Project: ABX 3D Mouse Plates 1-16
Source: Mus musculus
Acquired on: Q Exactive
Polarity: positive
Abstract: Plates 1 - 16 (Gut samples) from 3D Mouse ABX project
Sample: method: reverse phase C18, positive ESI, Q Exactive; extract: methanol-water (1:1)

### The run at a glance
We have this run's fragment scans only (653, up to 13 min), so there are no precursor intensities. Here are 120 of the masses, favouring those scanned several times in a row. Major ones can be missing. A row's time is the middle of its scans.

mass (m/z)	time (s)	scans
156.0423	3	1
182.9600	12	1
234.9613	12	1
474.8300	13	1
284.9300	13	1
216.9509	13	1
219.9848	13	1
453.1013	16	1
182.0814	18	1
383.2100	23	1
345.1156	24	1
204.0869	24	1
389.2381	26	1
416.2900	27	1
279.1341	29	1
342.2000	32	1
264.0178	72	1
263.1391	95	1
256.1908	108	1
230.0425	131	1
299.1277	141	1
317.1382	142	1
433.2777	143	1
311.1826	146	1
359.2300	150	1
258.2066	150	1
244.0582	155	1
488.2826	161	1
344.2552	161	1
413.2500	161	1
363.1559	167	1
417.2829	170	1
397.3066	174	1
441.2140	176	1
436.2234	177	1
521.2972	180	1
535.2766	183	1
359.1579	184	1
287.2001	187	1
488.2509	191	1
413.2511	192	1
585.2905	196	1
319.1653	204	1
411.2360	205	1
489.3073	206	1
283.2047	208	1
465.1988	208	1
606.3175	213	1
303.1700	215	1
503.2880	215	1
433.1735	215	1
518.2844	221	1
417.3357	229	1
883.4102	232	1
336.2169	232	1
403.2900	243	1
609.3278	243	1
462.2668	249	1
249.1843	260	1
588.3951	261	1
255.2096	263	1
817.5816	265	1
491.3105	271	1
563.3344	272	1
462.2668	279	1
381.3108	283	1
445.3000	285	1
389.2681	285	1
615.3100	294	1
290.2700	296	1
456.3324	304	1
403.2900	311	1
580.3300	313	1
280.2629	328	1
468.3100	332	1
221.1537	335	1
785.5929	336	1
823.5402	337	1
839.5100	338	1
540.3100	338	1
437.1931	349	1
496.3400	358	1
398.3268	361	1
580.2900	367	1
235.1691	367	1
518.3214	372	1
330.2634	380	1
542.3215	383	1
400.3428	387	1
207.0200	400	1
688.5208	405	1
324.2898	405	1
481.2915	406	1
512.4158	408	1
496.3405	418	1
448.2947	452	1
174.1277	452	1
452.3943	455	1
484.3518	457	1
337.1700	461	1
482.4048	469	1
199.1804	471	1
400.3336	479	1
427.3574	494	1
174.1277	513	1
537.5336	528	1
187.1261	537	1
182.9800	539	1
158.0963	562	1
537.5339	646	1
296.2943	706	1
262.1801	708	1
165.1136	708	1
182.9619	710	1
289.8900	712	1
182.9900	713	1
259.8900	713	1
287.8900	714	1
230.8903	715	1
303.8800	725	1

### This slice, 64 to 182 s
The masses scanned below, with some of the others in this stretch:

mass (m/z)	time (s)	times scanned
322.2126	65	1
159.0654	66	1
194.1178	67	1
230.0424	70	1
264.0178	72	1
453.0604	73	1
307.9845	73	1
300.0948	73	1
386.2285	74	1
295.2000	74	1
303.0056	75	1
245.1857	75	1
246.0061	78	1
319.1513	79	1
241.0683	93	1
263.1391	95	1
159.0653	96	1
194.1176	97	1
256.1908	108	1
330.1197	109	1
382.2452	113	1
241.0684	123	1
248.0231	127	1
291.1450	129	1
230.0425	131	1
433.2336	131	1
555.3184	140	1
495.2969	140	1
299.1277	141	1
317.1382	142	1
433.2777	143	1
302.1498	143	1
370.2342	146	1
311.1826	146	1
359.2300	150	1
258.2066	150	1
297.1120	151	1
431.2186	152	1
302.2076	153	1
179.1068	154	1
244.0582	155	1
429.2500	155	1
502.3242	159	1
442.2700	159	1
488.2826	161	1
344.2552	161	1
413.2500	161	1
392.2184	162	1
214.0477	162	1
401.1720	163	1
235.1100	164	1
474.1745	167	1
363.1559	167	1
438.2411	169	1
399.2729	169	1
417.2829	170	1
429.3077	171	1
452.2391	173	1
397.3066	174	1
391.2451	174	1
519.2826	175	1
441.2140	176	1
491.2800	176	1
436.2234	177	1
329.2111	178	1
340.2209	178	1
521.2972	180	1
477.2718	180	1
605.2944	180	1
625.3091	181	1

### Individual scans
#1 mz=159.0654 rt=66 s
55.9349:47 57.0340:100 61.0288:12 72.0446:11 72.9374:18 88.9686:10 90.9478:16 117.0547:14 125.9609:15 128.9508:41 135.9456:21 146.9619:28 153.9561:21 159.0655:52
Ion formula probably C7H11O4+.

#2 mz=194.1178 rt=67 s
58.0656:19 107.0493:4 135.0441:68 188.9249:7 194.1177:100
[M]+ of C11H16NO2; best candidate, uncertain: (4-carboxyphenyl)methyl-trimethylazanium, C[N+](C)(C)Cc1ccc(C(=O)O)cc1.
Possible structures for C11H16NO2 [M]+ (probability):
- (4-carboxyphenyl)methyl-trimethylazanium, C[N+](C)(C)Cc1ccc(C(=O)O)cc1 (0.58)
- (3-carboxyphenyl)methyl-trimethylazanium, C[N+](C)(C)Cc1cccc(C(=O)O)c1 (0.06)
- other (0.36)
Annotated peaks:
- 58.0656 C3H8N+
- 107.0493 C7H7O+ loss of C4H9NO
- 135.0441 C8H7O2+ loss of C3H9N
- 194.1177 precursor

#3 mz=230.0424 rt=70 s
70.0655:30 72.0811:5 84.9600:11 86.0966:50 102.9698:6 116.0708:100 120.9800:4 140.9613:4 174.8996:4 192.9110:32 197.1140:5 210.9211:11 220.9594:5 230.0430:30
Ion formula probably C10H9NNaO4+. Another ion of the same compound would help confirm this. Much of the strong signal is not assigned to this ion.

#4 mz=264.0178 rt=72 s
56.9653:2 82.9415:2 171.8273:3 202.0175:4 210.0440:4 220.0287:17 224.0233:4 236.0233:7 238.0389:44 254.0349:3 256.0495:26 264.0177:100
Likely metal adduct ion.

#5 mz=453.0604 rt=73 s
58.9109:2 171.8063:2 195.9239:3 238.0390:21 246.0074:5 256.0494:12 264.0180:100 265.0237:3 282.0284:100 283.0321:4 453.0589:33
Tentative formulas, best first: C18H17N2O10S+ 0.51. Top candidate: [M+H]+ of C18H16N2O10S. Assuming C18H17N2O10S+: assigned product ions: 282.0284 C8H12NO8S+, 264.0180 C8H10NO7S+, 246.0074 C8H8NO6S+.

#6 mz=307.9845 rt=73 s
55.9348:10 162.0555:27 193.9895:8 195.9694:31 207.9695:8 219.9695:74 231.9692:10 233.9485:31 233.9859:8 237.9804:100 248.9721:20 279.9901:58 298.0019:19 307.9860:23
Likely inorganic or metal-containing ion.

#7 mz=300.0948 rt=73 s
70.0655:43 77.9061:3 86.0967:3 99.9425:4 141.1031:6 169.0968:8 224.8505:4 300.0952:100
Low-mass fragments fit 141.1031 C7H13N2O+, 86.0967 C5H12N+, 70.0655 C4H8N+. Possible markers: 70.0655 (proline immonium). Tentative formulas, best first: C10H14N5O6+ 0.13; C13H13F3N3O2+ 0.13.

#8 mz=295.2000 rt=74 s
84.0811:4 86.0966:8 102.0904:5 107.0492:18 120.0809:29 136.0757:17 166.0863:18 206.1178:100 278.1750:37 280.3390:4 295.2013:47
Precursor loses NH3 to 278.1750. Low-mass fragments fit 136.0757 C8H10NO+, 120.0809 C8H10N+, 107.0492 C7H7O+, 86.0966 C5H12N+. Possible markers: 136.0757 (tyrosine immonium), 120.0809 (phenylalanine immonium).

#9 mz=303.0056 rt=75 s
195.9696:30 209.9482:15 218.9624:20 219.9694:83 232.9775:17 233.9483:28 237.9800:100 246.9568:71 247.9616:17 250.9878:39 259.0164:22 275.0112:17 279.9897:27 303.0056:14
Likely inorganic or metal-containing ion.

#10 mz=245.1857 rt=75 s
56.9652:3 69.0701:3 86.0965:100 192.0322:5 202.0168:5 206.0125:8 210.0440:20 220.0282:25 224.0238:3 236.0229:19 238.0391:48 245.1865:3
C12H25N2O3+; most likely C12H24N2O3 as [M+H]+. No structure assigned. Much of the strong signal is not assigned to this ion.

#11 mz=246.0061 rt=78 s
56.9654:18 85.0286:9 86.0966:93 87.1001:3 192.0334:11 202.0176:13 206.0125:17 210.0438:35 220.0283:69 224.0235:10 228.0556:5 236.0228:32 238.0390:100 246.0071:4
Precursor loses CO2 to 202.0176. Low-mass fragments fit 85.0286 C4H5O2+.

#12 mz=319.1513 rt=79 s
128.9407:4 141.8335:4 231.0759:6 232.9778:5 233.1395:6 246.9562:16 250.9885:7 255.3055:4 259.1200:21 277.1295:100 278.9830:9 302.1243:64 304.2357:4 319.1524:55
Ion formula probably C14H19N6O3+.
Annotated peaks:
- 231.0759 C12H11N2O3+ loss of C2H8N4
- 233.1395 C12H17N4O+ loss of C2H2N2O2
- 259.1200 C13H15N4O2+ loss of CH4N2O
- 277.1295 C13H17N4O3+ loss of CH2N2
- 302.1243 C14H16N5O3+ loss of NH3
- 319.1524 precursor

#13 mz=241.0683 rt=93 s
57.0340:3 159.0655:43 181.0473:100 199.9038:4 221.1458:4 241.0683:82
Likely triacetin, CC(=O)OCC(COC(C)=O)OC(C)=O (C9H14O6, [M+Na]+). Class: Glycerolipids.
Possible structures for C9H14O6 [M+Na]+ (probability):
- triacetin, CC(=O)OCC(COC(C)=O)OC(C)=O (0.78)
- other (0.22)
Annotated peaks:
- 159.0655 C7H11O4+ loss of C2H3NaO2
- 181.0473 C7H10NaO4+ loss of C2H4O2
- 241.0683 precursor

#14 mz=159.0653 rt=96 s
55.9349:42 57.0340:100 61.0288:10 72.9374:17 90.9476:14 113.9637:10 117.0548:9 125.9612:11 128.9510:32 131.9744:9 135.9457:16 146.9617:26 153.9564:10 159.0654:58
Ion formula probably C7H11O4+. Possibly formed in the source.

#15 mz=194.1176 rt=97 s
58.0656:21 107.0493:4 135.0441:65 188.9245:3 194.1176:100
[M]+ of C11H16NO2; best candidate, uncertain: (4-carboxyphenyl)methyl-trimethylazanium, C[N+](C)(C)Cc1ccc(C(=O)O)cc1.
Possible structures for C11H16NO2 [M]+ (probability):
- (4-carboxyphenyl)methyl-trimethylazanium, C[N+](C)(C)Cc1ccc(C(=O)O)cc1 (0.58)
- (3-carboxyphenyl)methyl-trimethylazanium, C[N+](C)(C)Cc1cccc(C(=O)O)c1 (0.06)
- other (0.36)
Annotated peaks:
- 58.0656 C3H8N+
- 107.0493 C7H7O+ loss of C4H9NO
- 135.0441 C8H7O2+ loss of C3H9N
- 194.1176 precursor

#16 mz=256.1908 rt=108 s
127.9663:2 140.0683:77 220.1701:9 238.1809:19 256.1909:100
Ion formula probably C14H26NO3+.

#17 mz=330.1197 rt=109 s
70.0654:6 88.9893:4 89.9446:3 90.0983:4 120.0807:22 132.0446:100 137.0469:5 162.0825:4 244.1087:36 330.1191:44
Low-mass fragments fit 120.0807 C8H10N+, 70.0654 C4H8N+. Possible markers: 120.0807 (phenylalanine immonium).

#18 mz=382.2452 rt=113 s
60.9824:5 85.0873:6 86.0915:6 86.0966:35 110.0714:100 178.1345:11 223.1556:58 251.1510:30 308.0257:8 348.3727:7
C18H32N5O4+; most likely C18H31N5O4 as [M+H]+. No structure assigned. Class: Polypeptides.
Possible structures for C18H31N5O4 [M+H]+ (probability):
- CC(C)CC(NC(=O)C(CC(C)C)NC(=O)C(N)Cc1cnc[nH]1)C(=O)O (0.16)
- CCC(C)C(NC(=O)C(CC(C)C)NC(=O)C(N)Cc1cnc[nH]1)C(=O)O (0.08)
- CCC(C)C(NC(=O)C(NC(=O)C(N)Cc1cnc[nH]1)C(C)CC)C(=O)O (0.08)
- CCC(C)C(NC(=O)C(N)Cc1cnc[nH]1)C(=O)NC(CC(C)C)C(=O)O (0.06)
- other (0.62)
Annotated peaks:
- 86.0966 C5H12N+
- 110.0714 C5H8N3+
- 178.1345 C10H16N3+
- 223.1556 C11H19N4O+
- 251.1510 C12H19N4O2+

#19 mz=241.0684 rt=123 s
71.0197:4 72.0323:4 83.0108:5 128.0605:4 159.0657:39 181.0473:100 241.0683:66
[M+Na]+ of C9H14O6; best candidate, uncertain: triacetin, CC(=O)OCC(COC(C)=O)OC(C)=O.
Possible structures for C9H14O6 [M+Na]+ (probability):
- triacetin, CC(=O)OCC(COC(C)=O)OC(C)=O (0.69)
- other (0.31)
Annotated peaks:
- 83.0108 C2H4NaO2+
- 159.0657 C7H11O4+ loss of C2H3NaO2
- 181.0473 C7H10NaO4+ loss of C2H4O2
- 241.0683 precursor

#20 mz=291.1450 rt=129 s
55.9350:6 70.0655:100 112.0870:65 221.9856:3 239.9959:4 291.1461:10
Tentative formulas, best first: C14H19N4O3+ 0.70. Top candidate: [M+H]+ of C14H18N4O3. Assuming C14H19N4O3+: fragment formulas: 112.0870 C5H10N3+, 70.0655 C4H8N+.

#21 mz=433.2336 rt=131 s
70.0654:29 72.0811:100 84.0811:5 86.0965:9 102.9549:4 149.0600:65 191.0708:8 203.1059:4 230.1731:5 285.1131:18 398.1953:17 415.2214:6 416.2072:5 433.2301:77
Tentative formulas, best first: C23H33N2O6+ 0.86. Top candidate: [M+H]+ of C23H32N2O6. Assuming C23H33N2O6+: assigned product ions: 416.2072 C23H30NO6+, 415.2214 C23H31N2O5+, 398.1953 C23H28NO5+, 285.1131 C17H17O4+, 191.0708 C11H11O3+, 149.0600 C9H9O2+, 86.0965 C5H12N+, 84.0811 C5H10N+, 72.0811 C4H10N+, 70.0654 C4H8N+.

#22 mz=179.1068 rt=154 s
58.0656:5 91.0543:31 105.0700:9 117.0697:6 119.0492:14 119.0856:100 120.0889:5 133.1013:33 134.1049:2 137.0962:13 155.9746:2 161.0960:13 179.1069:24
C11H15O2+; most likely C11H14O2 as [M+H]+. No structure assigned.
Annotated peaks:
- 91.0543 C7H7+ loss of C4H8O2
- 105.0700 C8H9+ loss of C3H6O2
- 117.0697 C9H9+ loss of C2H6O2
- 119.0492 C8H7O+ loss of C3H8O
- 119.0856 C9H11+ loss of C2H4O2
- 133.1013 C10H13+ loss of CH2O2
- 137.0962 C9H13O+ loss of C2H2O
- 161.0960 C11H13O+ loss of H2O
- 179.1069 precursor

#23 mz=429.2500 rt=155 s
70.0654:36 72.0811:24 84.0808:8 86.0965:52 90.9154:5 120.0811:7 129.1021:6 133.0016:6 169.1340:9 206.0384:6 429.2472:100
Low-mass fragments fit 169.1340 C9H17N2O+, 129.1021 C6H13N2O+, 120.0811 C8H10N+, 86.0965 C5H12N+, 84.0808 C5H10N+, 72.0811 C4H10N+, 70.0654 C4H8N+. Possible markers: 86.0965 (leucine or isoleucine immonium), 84.0808 (lysine or pipecolate immonium), 70.0654 (proline immonium).

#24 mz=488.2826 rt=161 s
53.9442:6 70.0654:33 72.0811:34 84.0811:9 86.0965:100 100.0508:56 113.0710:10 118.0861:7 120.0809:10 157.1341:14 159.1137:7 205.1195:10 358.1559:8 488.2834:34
Low-mass fragments fit 157.1341 C8H17N2O+, 120.0809 C8H10N+, 118.0861 C5H12NO2+, 113.0710 C5H9N2O+, 100.0508 C3H6N3O+, 86.0965 C5H12N+, 84.0811 C5H10N+, 72.0811 C4H10N+, 70.0654 C4H8N+. Possible markers: 86.0965 (leucine or isoleucine immonium), 70.0654 (proline immonium).

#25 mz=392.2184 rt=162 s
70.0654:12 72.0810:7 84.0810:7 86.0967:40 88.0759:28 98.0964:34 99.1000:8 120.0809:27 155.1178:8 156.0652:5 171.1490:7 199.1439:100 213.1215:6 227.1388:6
Ion formula probably C20H30N3O5+.
Annotated peaks:
- 70.0654 C4H8N+
- 72.0810 C4H10N+
- 84.0810 C5H10N+
- 86.0967 C5H12N+
- 88.0759 C4H10NO+
- 98.0964 C6H12N+
- 120.0809 C8H10N+
- 155.1178 C8H15N2O+
- 156.0652 C7H10NO3+
- 171.1490 C9H19N2O+
- 199.1439 C10H19N2O2+
- 227.1388 C11H19N2O3+

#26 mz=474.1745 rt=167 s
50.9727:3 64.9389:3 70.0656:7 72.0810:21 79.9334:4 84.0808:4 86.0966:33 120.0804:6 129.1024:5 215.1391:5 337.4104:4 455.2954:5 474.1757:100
Low-mass fragments fit 129.1024 C6H13N2O+, 120.0804 C8H10N+, 86.0966 C5H12N+, 84.0808 C5H10N+, 72.0810 C4H10N+, 70.0656 C4H8N+. Possible markers: 120.0804 (phenylalanine immonium), 86.0966 (leucine or isoleucine immonium), 70.0656 (proline immonium).

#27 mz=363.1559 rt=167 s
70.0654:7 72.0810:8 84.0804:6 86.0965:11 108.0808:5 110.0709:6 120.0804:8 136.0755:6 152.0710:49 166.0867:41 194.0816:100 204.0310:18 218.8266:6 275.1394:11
Low-mass fragments fit 166.0867 C9H12NO2+, 152.0710 C8H10NO2+, 120.0804 C8H10N+, 110.0709 C5H8N3+, 108.0808 C7H10N+, 86.0965 C5H12N+, 84.0804 C5H10N+, 72.0810 C4H10N+, 70.0654 C4H8N+.

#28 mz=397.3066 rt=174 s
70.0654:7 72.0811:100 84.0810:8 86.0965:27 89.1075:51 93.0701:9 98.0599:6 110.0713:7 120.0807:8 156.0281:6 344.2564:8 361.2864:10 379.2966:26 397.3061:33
C22H41N2O4+; most likely C22H40N2O4 as [M+H]+. No structure assigned.
Annotated peaks:
- 70.0654 C4H8N+
- 72.0811 C4H10N+
- 84.0810 C5H10N+
- 86.0965 C5H12N+
- 89.1075 C4H13N2+
- 93.0701 C7H9+
- 98.0599 C5H8NO+
- 120.0807 C8H10N+
- 361.2864 C22H37N2O2+ loss of 2 H2O
- 379.2966 C22H39N2O3+ loss of H2O
- 397.3061 precursor

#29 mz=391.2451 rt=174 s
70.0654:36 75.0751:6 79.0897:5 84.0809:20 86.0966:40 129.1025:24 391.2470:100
Low-mass fragments fit 129.1025 C6H13N2O+, 86.0966 C5H12N+, 84.0809 C5H10N+, 70.0654 C4H8N+. Possible markers: 86.0966 (leucine or isoleucine immonium), 84.0809 (lysine or pipecolate immonium), 70.0654 (proline immonium). Tentative formulas, best first: C19H31N6O3+ 0.11.

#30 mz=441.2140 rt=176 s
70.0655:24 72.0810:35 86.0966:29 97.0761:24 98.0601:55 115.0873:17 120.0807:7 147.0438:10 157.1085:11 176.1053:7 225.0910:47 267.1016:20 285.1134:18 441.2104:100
Low-mass fragments fit 157.1085 C6H13N4O+, 120.0807 C8H10N+, 115.0873 C5H11N2O+, 98.0601 C5H8NO+, 97.0761 C5H9N2+, 86.0966 C5H12N+, 72.0810 C4H10N+, 70.0655 C4H8N+. Possible markers: 86.0966 (leucine or isoleucine immonium), 70.0655 (proline immonium).

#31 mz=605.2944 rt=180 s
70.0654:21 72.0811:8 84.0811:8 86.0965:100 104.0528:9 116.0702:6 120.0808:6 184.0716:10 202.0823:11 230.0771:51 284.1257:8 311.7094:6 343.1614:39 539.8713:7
C28H41N6O9+; most likely C28H40N6O9 as [M+H]+. No structure assigned. A better scan would help confirm this.
Possible structures for C28H40N6O9 [M+H]+ (probability):
- CC(O)C(N)C(=O)NC(Cc1ccc(O)cc1)C(=O)N1CCCC1C(=O)NC(CCC(N)=O)C(=O)N1CCCC1C(=O)O (in silico) (0.07)
- CC(O)C(NC(=O)C(N)Cc1ccc(O)cc1)C(=O)N1CCCC1C(=O)NC(CCC(N)=O)C(=O)N1CCCC1C(=O)O (in silico) (0.04)
- other (0.89)
Annotated peaks:
- 70.0654 C4H8N+
- 72.0811 C4H10N+
- 84.0811 C5H10N+
- 86.0965 C5H12N+
- 116.0702 C5H10NO2+
- 120.0808 C8H10N+
- 184.0716 C7H10N3O3+
- 202.0823 C7H12N3O4+
- 230.0771 C8H12N3O5+
- 343.1614 C14H23N4O6+

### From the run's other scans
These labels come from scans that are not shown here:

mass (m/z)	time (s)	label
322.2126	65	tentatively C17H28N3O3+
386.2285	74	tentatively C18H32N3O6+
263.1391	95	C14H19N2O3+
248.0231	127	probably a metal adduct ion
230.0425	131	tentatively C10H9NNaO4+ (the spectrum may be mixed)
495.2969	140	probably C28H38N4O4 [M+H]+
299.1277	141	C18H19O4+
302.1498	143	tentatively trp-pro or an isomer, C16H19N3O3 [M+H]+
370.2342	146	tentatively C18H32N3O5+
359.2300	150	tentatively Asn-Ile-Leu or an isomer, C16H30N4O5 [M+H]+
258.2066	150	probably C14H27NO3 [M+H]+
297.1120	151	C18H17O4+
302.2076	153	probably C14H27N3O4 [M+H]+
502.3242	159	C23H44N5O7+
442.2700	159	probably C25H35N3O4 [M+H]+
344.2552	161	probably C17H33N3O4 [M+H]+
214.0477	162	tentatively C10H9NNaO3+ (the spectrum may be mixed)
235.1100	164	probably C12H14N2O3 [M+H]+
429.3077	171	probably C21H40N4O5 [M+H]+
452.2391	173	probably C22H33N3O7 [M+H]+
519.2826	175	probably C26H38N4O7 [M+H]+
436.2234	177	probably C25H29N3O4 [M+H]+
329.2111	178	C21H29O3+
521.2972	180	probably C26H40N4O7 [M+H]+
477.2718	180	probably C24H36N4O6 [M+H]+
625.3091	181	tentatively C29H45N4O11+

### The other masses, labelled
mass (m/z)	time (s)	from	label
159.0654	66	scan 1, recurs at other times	tentatively C7H11O4+ (perhaps background, or a peak's tail)
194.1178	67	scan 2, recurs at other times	tentatively (4-carboxyphenyl)methyl-trimethylazanium, C11H16NO2 [M]+, usually a lab contaminant (perhaps background, or a peak's tail)
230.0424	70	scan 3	tentatively C10H9NNaO4+ (the spectrum may be mixed)
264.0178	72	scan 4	probably a metal adduct ion
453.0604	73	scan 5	unknown
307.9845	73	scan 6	probably an inorganic or metal-containing ion
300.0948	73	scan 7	unknown
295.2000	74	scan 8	unknown
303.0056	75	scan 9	probably an inorganic or metal-containing ion
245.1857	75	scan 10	probably C12H24N2O3 [M+H]+ (the spectrum may be mixed)
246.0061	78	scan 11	unknown
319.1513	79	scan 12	tentatively C14H19N6O3+
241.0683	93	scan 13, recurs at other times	likely triacetin, C9H14O6 [M+Na]+ (perhaps background, or a peak's tail)
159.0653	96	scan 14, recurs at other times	tentatively C7H11O4+ (perhaps background, or a peak's tail)
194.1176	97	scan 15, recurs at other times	tentatively (4-carboxyphenyl)methyl-trimethylazanium, C11H16NO2 [M]+, usually a lab contaminant (perhaps background, or a peak's tail)
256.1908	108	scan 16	tentatively C14H26NO3+
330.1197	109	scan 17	unknown
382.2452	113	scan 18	probably C18H31N5O4 [M+H]+
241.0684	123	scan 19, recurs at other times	tentatively triacetin, C9H14O6 [M+Na]+ (perhaps background, or a peak's tail)
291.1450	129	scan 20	unknown
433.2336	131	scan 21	unknown
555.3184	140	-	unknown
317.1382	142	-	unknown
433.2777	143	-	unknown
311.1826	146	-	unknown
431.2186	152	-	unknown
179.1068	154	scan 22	probably C11H14O2 [M+H]+
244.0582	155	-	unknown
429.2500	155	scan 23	unknown
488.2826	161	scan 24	unknown
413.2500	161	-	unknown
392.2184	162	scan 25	tentatively C20H30N3O5+
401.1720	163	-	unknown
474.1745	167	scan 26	unknown
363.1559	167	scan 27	unknown
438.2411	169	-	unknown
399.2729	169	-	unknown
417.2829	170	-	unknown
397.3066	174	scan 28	probably C22H40N2O4 [M+H]+
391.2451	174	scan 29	unknown
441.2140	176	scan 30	unknown
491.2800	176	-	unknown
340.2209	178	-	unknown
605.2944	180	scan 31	probably C28H40N6O9 [M+H]+